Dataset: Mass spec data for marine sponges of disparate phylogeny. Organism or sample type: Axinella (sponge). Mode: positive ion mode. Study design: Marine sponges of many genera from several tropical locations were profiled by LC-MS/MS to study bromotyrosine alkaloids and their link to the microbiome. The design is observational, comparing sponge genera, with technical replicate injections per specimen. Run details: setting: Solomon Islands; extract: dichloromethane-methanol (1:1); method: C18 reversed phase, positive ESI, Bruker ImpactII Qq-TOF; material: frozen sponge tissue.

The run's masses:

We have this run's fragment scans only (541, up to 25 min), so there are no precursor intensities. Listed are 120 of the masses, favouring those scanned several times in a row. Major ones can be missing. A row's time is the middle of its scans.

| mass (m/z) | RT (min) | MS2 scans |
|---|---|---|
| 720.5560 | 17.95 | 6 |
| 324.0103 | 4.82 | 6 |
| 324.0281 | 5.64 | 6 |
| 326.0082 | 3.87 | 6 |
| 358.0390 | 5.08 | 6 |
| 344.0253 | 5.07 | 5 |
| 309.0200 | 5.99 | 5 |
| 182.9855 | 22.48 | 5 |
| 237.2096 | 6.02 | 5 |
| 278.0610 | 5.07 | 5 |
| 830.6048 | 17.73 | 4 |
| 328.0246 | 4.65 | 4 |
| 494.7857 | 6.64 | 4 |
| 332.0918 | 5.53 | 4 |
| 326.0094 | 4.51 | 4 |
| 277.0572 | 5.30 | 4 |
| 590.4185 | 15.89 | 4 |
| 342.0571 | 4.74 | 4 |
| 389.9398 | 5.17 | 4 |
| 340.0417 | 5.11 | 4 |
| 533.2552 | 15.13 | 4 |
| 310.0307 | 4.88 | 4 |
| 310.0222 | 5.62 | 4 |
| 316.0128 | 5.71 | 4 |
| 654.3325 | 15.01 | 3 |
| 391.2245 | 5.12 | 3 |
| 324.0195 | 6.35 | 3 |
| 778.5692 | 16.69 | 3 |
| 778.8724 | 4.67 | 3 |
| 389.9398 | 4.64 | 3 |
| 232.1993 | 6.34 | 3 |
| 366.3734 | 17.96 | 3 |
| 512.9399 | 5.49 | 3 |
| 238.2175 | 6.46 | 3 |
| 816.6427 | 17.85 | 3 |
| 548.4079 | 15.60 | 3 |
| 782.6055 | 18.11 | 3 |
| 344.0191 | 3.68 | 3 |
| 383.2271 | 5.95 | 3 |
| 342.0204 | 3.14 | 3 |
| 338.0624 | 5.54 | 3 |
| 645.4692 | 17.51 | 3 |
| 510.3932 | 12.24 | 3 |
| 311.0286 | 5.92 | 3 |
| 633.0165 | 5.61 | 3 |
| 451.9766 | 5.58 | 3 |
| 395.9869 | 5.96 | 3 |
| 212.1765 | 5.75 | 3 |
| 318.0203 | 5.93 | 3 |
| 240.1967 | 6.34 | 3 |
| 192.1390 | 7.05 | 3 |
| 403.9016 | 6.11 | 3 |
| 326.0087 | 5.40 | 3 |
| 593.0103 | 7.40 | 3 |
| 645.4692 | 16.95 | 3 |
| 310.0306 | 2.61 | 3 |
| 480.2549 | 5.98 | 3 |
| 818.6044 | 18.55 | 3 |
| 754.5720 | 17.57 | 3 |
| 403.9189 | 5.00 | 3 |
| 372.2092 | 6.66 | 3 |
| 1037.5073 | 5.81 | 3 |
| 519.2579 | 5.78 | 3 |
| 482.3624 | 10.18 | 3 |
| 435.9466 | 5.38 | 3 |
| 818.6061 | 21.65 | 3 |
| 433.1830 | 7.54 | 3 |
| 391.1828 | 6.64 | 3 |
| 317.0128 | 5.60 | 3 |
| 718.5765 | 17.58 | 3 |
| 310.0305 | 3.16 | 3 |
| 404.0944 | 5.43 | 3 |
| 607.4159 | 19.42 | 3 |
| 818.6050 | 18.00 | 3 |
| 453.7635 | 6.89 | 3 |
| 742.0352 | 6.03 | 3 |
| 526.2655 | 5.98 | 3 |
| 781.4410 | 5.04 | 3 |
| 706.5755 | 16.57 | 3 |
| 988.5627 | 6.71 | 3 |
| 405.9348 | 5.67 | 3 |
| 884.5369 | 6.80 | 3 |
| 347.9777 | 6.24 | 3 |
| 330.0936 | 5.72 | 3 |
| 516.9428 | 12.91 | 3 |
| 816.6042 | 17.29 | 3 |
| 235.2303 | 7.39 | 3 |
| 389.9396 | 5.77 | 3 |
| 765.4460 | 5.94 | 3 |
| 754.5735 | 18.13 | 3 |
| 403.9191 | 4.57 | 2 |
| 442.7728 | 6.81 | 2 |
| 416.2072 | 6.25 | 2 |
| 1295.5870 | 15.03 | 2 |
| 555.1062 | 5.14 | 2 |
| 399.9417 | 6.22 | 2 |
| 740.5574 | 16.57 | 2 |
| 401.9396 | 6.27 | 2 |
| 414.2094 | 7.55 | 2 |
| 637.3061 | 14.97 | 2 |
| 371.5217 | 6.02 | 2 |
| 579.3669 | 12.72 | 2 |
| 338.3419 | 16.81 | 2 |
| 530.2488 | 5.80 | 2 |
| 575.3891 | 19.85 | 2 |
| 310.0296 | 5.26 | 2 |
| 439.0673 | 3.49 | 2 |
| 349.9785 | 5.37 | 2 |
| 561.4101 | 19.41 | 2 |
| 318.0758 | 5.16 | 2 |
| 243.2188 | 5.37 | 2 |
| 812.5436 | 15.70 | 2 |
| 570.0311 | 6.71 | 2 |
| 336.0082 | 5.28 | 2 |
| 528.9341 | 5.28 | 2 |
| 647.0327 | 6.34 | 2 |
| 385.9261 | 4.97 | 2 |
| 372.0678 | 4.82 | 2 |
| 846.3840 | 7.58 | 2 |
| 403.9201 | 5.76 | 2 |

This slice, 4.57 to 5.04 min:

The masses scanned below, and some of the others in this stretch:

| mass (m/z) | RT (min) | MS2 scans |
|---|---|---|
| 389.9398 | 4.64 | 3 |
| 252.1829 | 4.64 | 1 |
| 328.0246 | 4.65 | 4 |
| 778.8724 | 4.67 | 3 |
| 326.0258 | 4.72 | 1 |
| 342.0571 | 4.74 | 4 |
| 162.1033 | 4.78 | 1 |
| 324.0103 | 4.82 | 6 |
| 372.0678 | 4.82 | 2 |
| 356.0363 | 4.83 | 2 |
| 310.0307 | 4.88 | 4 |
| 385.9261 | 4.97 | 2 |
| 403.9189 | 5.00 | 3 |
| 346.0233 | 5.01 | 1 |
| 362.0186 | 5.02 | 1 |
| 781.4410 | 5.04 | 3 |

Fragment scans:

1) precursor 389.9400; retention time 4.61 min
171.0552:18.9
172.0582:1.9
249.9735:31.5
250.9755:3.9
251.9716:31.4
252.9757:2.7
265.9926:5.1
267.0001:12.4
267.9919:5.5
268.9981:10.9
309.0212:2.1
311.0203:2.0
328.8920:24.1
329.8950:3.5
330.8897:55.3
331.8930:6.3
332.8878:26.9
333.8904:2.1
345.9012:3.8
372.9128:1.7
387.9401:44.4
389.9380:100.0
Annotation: Reads as inorganic or metal-containing ion.

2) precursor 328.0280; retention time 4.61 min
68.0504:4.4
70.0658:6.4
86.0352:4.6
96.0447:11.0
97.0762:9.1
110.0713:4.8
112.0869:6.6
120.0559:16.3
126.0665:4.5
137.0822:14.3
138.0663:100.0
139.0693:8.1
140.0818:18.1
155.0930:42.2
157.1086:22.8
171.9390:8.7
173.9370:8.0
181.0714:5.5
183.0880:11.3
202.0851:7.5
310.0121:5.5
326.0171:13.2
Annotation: Fragments with one fitting formula: 112.0869 C5H10N3+, 97.0762 C5H9N2+, 96.0447 C5H6NO+, 70.0658 C4H8N+. No confident formula. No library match.

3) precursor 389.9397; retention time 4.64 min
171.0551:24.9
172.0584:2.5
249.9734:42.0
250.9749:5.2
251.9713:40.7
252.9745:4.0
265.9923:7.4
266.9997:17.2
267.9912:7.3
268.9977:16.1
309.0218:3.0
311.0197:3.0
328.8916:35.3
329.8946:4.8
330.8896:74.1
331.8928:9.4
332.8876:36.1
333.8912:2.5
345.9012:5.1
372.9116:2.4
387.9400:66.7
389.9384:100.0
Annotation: Reads as inorganic or metal-containing ion.

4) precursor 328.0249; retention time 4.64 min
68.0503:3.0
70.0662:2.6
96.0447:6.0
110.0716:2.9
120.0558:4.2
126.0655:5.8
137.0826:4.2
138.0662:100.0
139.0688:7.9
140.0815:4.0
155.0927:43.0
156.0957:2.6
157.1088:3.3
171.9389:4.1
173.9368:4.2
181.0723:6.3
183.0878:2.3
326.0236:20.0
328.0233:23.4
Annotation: Fragments with one fitting formula: 138.0662 C6H8N3O+, 126.0655 C5H8N3O+, 96.0447 C5H6NO+. No confident formula. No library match.

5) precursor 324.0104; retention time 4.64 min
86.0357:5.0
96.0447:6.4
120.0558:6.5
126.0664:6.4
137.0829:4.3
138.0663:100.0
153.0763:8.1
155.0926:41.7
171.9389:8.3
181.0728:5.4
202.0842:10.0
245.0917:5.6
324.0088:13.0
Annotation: Likely formula C11H10BrN5O2 ([M+H]+, ion C11H11BrN5O2+).
Possible structures for C11H10BrN5O2 [M+H]+ (probability):
Nc1ncc(C(=O)C2CN=C(c3cc(Br)c[nH]3)O2)[nH]1 0.06
Nc1nc(O)c(C2=CCNC(=O)c3[nH]c(Br)cc32)[nH]1 0.04
other 0.90
Annotated peaks:
324.0088 = precursor
202.0842 = C10H10N4O+•
181.0728 = C7H9N4O2+ (C4H2BrN lost)
171.9389 = C5H3BrNO+ (C6H8N4O lost)
153.0763 = C6H9N4O+ (C5H2BrNO lost)
138.0663 = C6H8N3O+ (C5H3BrN2O lost)
137.0829 = C6H9N4+ (C5H2BrNO2 lost)
126.0664 = C5H8N3O+ (C6H3BrN2O lost)
120.0558 = C6H6N3+
96.0447 = C5H6NO+

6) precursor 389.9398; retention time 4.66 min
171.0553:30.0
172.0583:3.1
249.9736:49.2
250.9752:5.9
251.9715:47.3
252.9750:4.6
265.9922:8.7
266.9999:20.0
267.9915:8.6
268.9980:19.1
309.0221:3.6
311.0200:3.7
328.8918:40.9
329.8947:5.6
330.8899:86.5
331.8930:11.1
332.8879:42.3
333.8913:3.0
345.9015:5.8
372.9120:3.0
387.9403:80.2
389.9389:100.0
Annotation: Reads as inorganic or metal-containing ion.

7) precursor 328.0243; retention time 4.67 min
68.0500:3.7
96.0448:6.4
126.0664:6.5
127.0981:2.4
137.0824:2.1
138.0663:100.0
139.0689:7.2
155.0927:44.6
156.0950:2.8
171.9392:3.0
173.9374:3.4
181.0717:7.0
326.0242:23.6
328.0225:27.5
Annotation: Fragments with one fitting formula: 96.0448 C5H6NO+. No confident formula. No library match.

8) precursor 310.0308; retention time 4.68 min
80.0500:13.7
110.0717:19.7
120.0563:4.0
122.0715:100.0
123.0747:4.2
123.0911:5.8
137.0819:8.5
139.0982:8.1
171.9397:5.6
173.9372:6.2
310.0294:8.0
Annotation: Putatively N-[3-(2-amino-1H-imidazol-5-yl)prop-2-enyl]-4-bromo-1H-pyrrole-2-carboxamide (C11H12BrN5O, [M+H]+): c1[nH]c(N)nc1C=CCNC(=O)c1cc(Br)c[nH]1. Belongs to Organic acids and derivatives > Carboxylic acids and derivatives.
Annotated peaks:
310.0294 = precursor
171.9397 = C5H3BrNO+ (C6H10N4 lost)
139.0982 = C6H11N4+ (C5H2BrNO lost)
137.0819 = C6H9N4+ (C5H4BrNO lost)
122.0715 = C6H8N3+ (C5H5BrN2O lost)
120.0563 = C6H6N3+ (C5H7BrN2O lost)
110.0717 = C5H8N3+ (C6H5BrN2O lost)
80.0500 = C5H6N+

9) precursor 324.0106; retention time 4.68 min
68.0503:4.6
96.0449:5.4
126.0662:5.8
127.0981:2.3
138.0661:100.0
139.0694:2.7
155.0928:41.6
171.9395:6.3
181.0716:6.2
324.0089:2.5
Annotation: Likely formula C11H10BrN5O2 ([M+H]+, ion C11H11BrN5O2+).
Possible structures for C11H10BrN5O2 [M+H]+ (probability):
Nc1ncc(C(=O)C2CN=C(c3cc(Br)c[nH]3)O2)[nH]1 0.06
Nc1nc(O)c(C2=CCNC(=O)c3[nH]c(Br)cc32)[nH]1 0.04
other 0.90
Annotated peaks:
324.0089 = precursor
181.0716 = C7H9N4O2+ (C4H2BrN lost)
171.9395 = C5H3BrNO+ (C6H8N4O lost)
138.0661 = C6H8N3O+ (C5H3BrN2O lost)
126.0662 = C5H8N3O+ (C6H3BrN2O lost)
96.0449 = C5H6NO+
68.0503 = C4H6N+

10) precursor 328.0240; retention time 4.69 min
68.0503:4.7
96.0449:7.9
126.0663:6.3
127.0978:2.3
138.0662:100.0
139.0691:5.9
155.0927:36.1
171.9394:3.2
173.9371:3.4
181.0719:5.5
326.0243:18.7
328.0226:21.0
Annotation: Fragments with one fitting formula: 96.0449 C5H6NO+. No confident formula. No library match.

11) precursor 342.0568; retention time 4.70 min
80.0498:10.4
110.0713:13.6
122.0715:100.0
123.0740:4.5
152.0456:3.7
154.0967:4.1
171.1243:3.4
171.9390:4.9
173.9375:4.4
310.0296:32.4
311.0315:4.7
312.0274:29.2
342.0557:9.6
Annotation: Likely formula C12H16BrN5O2 ([M+H]+, ion C12H17BrN5O2+). A better scan would help confirm this.
Possible structures for C12H16BrN5O2 [M+H]+ (probability):
CN1C(=N)NC(=O)C1CCCNC(=O)c1cc(Br)c[nH]1 (in silico) 0.10
other 0.90
Annotated peaks:
342.0557 = precursor
310.0296 = C11H13BrN5O+ (CH4O lost)
171.9390 = C5H3BrNO+ (C7H14N4O lost)
154.0967 = C7H12N3O+ (C5H5BrN2O lost)
122.0715 = C6H8N3+
110.0713 = C5H8N3+
80.0498 = C5H6N+

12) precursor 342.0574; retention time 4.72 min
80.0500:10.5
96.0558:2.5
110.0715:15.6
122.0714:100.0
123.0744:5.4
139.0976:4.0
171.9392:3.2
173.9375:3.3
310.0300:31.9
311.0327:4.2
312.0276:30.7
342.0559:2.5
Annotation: Likely formula C12H16BrN5O2 ([M+H]+, ion C12H17BrN5O2+). A better scan would help confirm this.
Possible structures for C12H16BrN5O2 [M+H]+ (probability):
CN1C(=N)NC(=O)C1CCCNC(=O)c1cc(Br)c[nH]1 (in silico) 0.10
other 0.90
Annotated peaks:
342.0559 = precursor
310.0300 = C11H13BrN5O+ (CH4O lost)
122.0714 = C6H8N3+
110.0715 = C5H8N3+
80.0500 = C5H6N+

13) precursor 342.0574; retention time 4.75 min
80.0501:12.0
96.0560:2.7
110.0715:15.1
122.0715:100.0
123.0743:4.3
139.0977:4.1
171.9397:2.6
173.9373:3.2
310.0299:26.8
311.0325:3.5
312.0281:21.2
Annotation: Tentative composition C12H17BrN5O2+. A better scan would help confirm this.
Possible structures for C12H16BrN5O2 [M+H]+ (probability):
CN1C(=N)NC(=O)C1CCCNC(=O)c1cc(Br)c[nH]1 (in silico) 0.10
other 0.90
Annotated peaks:
310.0299 = C11H13BrN5O+ (CH4O lost)
139.0977 = C6H11N4+
122.0715 = C6H8N3+
110.0715 = C5H8N3+
80.0501 = C5H6N+

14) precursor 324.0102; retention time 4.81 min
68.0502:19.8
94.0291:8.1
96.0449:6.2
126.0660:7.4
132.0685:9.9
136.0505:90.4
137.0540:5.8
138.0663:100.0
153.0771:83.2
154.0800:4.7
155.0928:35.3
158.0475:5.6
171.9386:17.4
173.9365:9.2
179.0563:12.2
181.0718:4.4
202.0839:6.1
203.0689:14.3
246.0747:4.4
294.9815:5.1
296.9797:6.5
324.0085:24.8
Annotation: The ion is C11H11BrN5O2+.
Annotated peaks:
324.0085 = precursor
294.9815 = C10H8BrN4O2+ (CH3N lost)
203.0689 = C10H9N3O2+•
181.0718 = C7H9N4O2+ (C4H2BrN lost)
179.0563 = C7H7N4O2+ (C4H4BrN lost)
171.9386 = C5H3BrNO+ (C6H8N4O lost)
153.0771 = C6H9N4O+ (C5H2BrNO lost)
138.0663 = C6H8N3O+ (C5H3BrN2O lost)
136.0505 = C6H6N3O+ (C5H5BrN2O lost)
126.0660 = C5H8N3O+ (C6H3BrN2O lost)
96.0449 = C5H6NO+
94.0291 = C5H4NO+
68.0502 = C4H6N+

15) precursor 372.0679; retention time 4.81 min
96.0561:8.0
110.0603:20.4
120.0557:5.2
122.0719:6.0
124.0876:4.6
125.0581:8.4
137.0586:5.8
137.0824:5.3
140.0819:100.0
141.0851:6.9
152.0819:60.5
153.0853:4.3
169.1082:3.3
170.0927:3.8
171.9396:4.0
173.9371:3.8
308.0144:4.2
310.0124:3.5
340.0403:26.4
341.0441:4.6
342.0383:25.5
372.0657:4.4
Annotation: Likely formula C13H18BrN5O3 ([M+H]+, ion C13H19BrN5O3+).
Annotated peaks:
372.0657 = precursor
340.0403 = C12H15BrN5O2+ (CH4O lost)
308.0144 = C11H11BrN5O+
171.9396 = C5H3BrNO+
152.0819 = C7H10N3O+
140.0819 = C6H10N3O+
137.0824 = C6H9N4+
124.0876 = C6H10N3+
122.0719 = C6H8N3+
120.0557 = C6H6N3+
110.0603 = C6H8NO+
96.0561 = C4H6N3+

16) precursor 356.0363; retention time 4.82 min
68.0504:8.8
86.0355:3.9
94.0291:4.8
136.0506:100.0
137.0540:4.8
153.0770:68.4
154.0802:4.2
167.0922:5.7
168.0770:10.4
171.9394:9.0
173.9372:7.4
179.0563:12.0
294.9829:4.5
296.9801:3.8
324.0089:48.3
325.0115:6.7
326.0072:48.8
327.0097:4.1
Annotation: Likely formula C12H14BrN5O3 ([M+H]+, ion C12H15BrN5O3+). Class: Carboxylic acids and derivatives.
Possible structures for C12H14BrN5O3 [M+H]+ (probability):
COC(C=C1NC(=N)NC1=O)CNC(=O)c1cc(Br)c[nH]1 0.23
COC1(C=CCNC(=O)c2cc(Br)c[nH]2)NC(=N)NC1=O (in silico) 0.09
other 0.68
Annotated peaks:
324.0089 = C11H11BrN5O2+ (CH4O lost)
294.9829 = C10H8BrN4O2+ (C2H7NO lost)
179.0563 = C7H7N4O2+ (C5H8BrNO lost)
171.9394 = C5H3BrNO+ (C7H12N4O2 lost)
168.0770 = C7H10N3O2+ (C5H5BrN2O lost)
167.0922 = C7H11N4O+ (C5H4BrNO2 lost)
153.0770 = C6H9N4O+
136.0506 = C6H6N3O+
94.0291 = C5H4NO+
68.0504 = C4H6N+

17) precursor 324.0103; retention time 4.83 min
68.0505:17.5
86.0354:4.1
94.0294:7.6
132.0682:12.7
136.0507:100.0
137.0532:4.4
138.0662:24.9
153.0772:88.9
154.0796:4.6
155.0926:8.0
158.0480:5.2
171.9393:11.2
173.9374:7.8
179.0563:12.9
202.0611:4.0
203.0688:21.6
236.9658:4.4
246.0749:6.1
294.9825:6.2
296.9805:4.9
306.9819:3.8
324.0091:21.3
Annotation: The ion is C11H11BrN5O2+.
Annotated peaks:
324.0091 = precursor
294.9825 = C10H8BrN4O2+ (CH3N lost)
236.9658 = C9H6BrN2O+ (C2H5N3O lost)
203.0688 = C10H9N3O2+•
202.0611 = C10H8N3O2+ (CH3BrN2 lost)
179.0563 = C7H7N4O2+ (C4H4BrN lost)
171.9393 = C5H3BrNO+ (C6H8N4O lost)
153.0772 = C6H9N4O+ (C5H2BrNO lost)
138.0662 = C6H8N3O+ (C5H3BrN2O lost)
136.0507 = C6H6N3O+ (C5H5BrN2O lost)
132.0682 = C8H8N2+•
94.0294 = C5H4NO+
68.0505 = C4H6N+

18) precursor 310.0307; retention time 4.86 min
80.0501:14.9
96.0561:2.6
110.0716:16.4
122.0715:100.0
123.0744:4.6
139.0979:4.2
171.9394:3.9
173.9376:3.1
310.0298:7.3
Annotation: N-[3-(2-amino-1H-imidazol-5-yl)prop-2-enyl]-4-bromo-1H-pyrrole-2-carboxamide, C11H12BrN5O, [M+H]+, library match (level 2). SMILES Nc1nc(C=CCNC(=O)c2cc(Br)c[nH]2)c[nH]1. Compound class: Organic acids and derivatives > Carboxylic acids and derivatives.
Annotated peaks:
310.0298 = precursor
171.9394 = C5H3BrNO+ (C6H10N4 lost)
139.0979 = C6H11N4+ (C5H2BrNO lost)
122.0715 = C6H8N3+ (C5H5BrN2O lost)
110.0716 = C5H8N3+ (C6H5BrN2O lost)
96.0561 = C4H6N3+
80.0501 = C5H6N+

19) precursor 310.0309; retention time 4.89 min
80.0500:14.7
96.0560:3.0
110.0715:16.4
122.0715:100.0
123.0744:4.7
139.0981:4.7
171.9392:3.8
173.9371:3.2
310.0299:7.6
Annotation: Level 2: N-[3-(2-amino-1H-imidazol-5-yl)prop-2-enyl]-4-bromo-1H-pyrrole-2-carboxamide | C11H12BrN5O | [M+H]+ | Nc1nc(C=CCNC(=O)c2cc(Br)c[nH]2)c[nH]1. Class: Organic acids and derivatives / Carboxylic acids and derivatives.
Annotated peaks:
310.0299 = precursor
171.9392 = C5H3BrNO+ (C6H10N4 lost)
139.0981 = C6H11N4+ (C5H2BrNO lost)
122.0715 = C6H8N3+ (C5H5BrN2O lost)
110.0715 = C5H8N3+ (C6H5BrN2O lost)
96.0560 = C4H6N3+
80.0500 = C5H6N+

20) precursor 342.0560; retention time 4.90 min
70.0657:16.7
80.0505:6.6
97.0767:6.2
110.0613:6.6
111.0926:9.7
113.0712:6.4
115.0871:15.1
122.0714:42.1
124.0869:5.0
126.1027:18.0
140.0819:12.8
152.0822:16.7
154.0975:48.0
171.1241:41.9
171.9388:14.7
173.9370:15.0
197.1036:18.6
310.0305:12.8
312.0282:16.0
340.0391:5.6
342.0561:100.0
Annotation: Likely formula C12H16BrN5O2 ([M+H]+, ion C12H17BrN5O2+).
Possible structures for C12H16BrN5O2 [M+H]+ (probability):
CN1C(=N)NC(=O)C1CCCNC(=O)c1cc(Br)c[nH]1 (in silico) 0.16
other 0.84
Annotated peaks:
342.0561 = precursor
310.0305 = C11H13BrN5O+ (CH4O lost)
197.1036 = C8H13N4O2+ (C4H4BrN lost)
171.9388 = C5H3BrNO+ (C7H14N4O lost)
171.1241 = C7H15N4O+ (C5H2BrNO lost)
154.0975 = C7H12N3O+ (C5H5BrN2O lost)
152.0822 = C7H10N3O+ (C5H7BrN2O lost)
140.0819 = C6H10N3O+
126.1027 = C6H12N3+
124.0869 = C6H10N3+
122.0714 = C6H8N3+
115.0871 = C5H11N2O+
113.0712 = C5H9N2O+
111.0926 = C6H11N2+
97.0767 = C5H9N2+
80.0505 = C5H6N+
70.0657 = C4H8N+

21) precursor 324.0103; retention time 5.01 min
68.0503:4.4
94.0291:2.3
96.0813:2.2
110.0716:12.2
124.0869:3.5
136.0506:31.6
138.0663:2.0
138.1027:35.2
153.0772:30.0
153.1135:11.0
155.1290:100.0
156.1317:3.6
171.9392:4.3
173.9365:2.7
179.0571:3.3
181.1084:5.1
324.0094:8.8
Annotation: Likely formula C11H10BrN5O2 ([M+H]+, ion C11H11BrN5O2+). Much of the strong signal is not assigned to this ion.

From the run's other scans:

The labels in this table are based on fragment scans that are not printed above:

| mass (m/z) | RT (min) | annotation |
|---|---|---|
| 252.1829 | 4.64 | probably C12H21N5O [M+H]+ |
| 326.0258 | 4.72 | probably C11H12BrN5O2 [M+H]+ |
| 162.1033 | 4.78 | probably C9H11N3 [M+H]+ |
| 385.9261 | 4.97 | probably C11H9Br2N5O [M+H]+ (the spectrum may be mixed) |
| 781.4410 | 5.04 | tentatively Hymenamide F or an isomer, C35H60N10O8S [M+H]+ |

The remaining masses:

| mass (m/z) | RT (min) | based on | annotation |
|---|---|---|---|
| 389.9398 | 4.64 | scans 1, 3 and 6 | probably an inorganic or metal-containing ion |
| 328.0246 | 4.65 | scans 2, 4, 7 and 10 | unknown |
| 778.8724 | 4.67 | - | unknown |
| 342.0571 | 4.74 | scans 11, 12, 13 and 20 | probably C12H16BrN5O2 [M+H]+ |
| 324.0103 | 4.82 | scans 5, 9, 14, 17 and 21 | probably C11H10BrN5O2 [M+H]+ |
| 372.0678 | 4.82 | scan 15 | probably C13H18BrN5O3 [M+H]+ |
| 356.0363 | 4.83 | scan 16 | probably C12H14BrN5O3 [M+H]+ |
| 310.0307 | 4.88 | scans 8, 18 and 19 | putatively N-[3-(2-amino-1H-imidazol-5-yl)prop-2-enyl]-4-bromo-1H-pyrrole-2-carboxamide, C11H12BrN5O [M+H]+ |
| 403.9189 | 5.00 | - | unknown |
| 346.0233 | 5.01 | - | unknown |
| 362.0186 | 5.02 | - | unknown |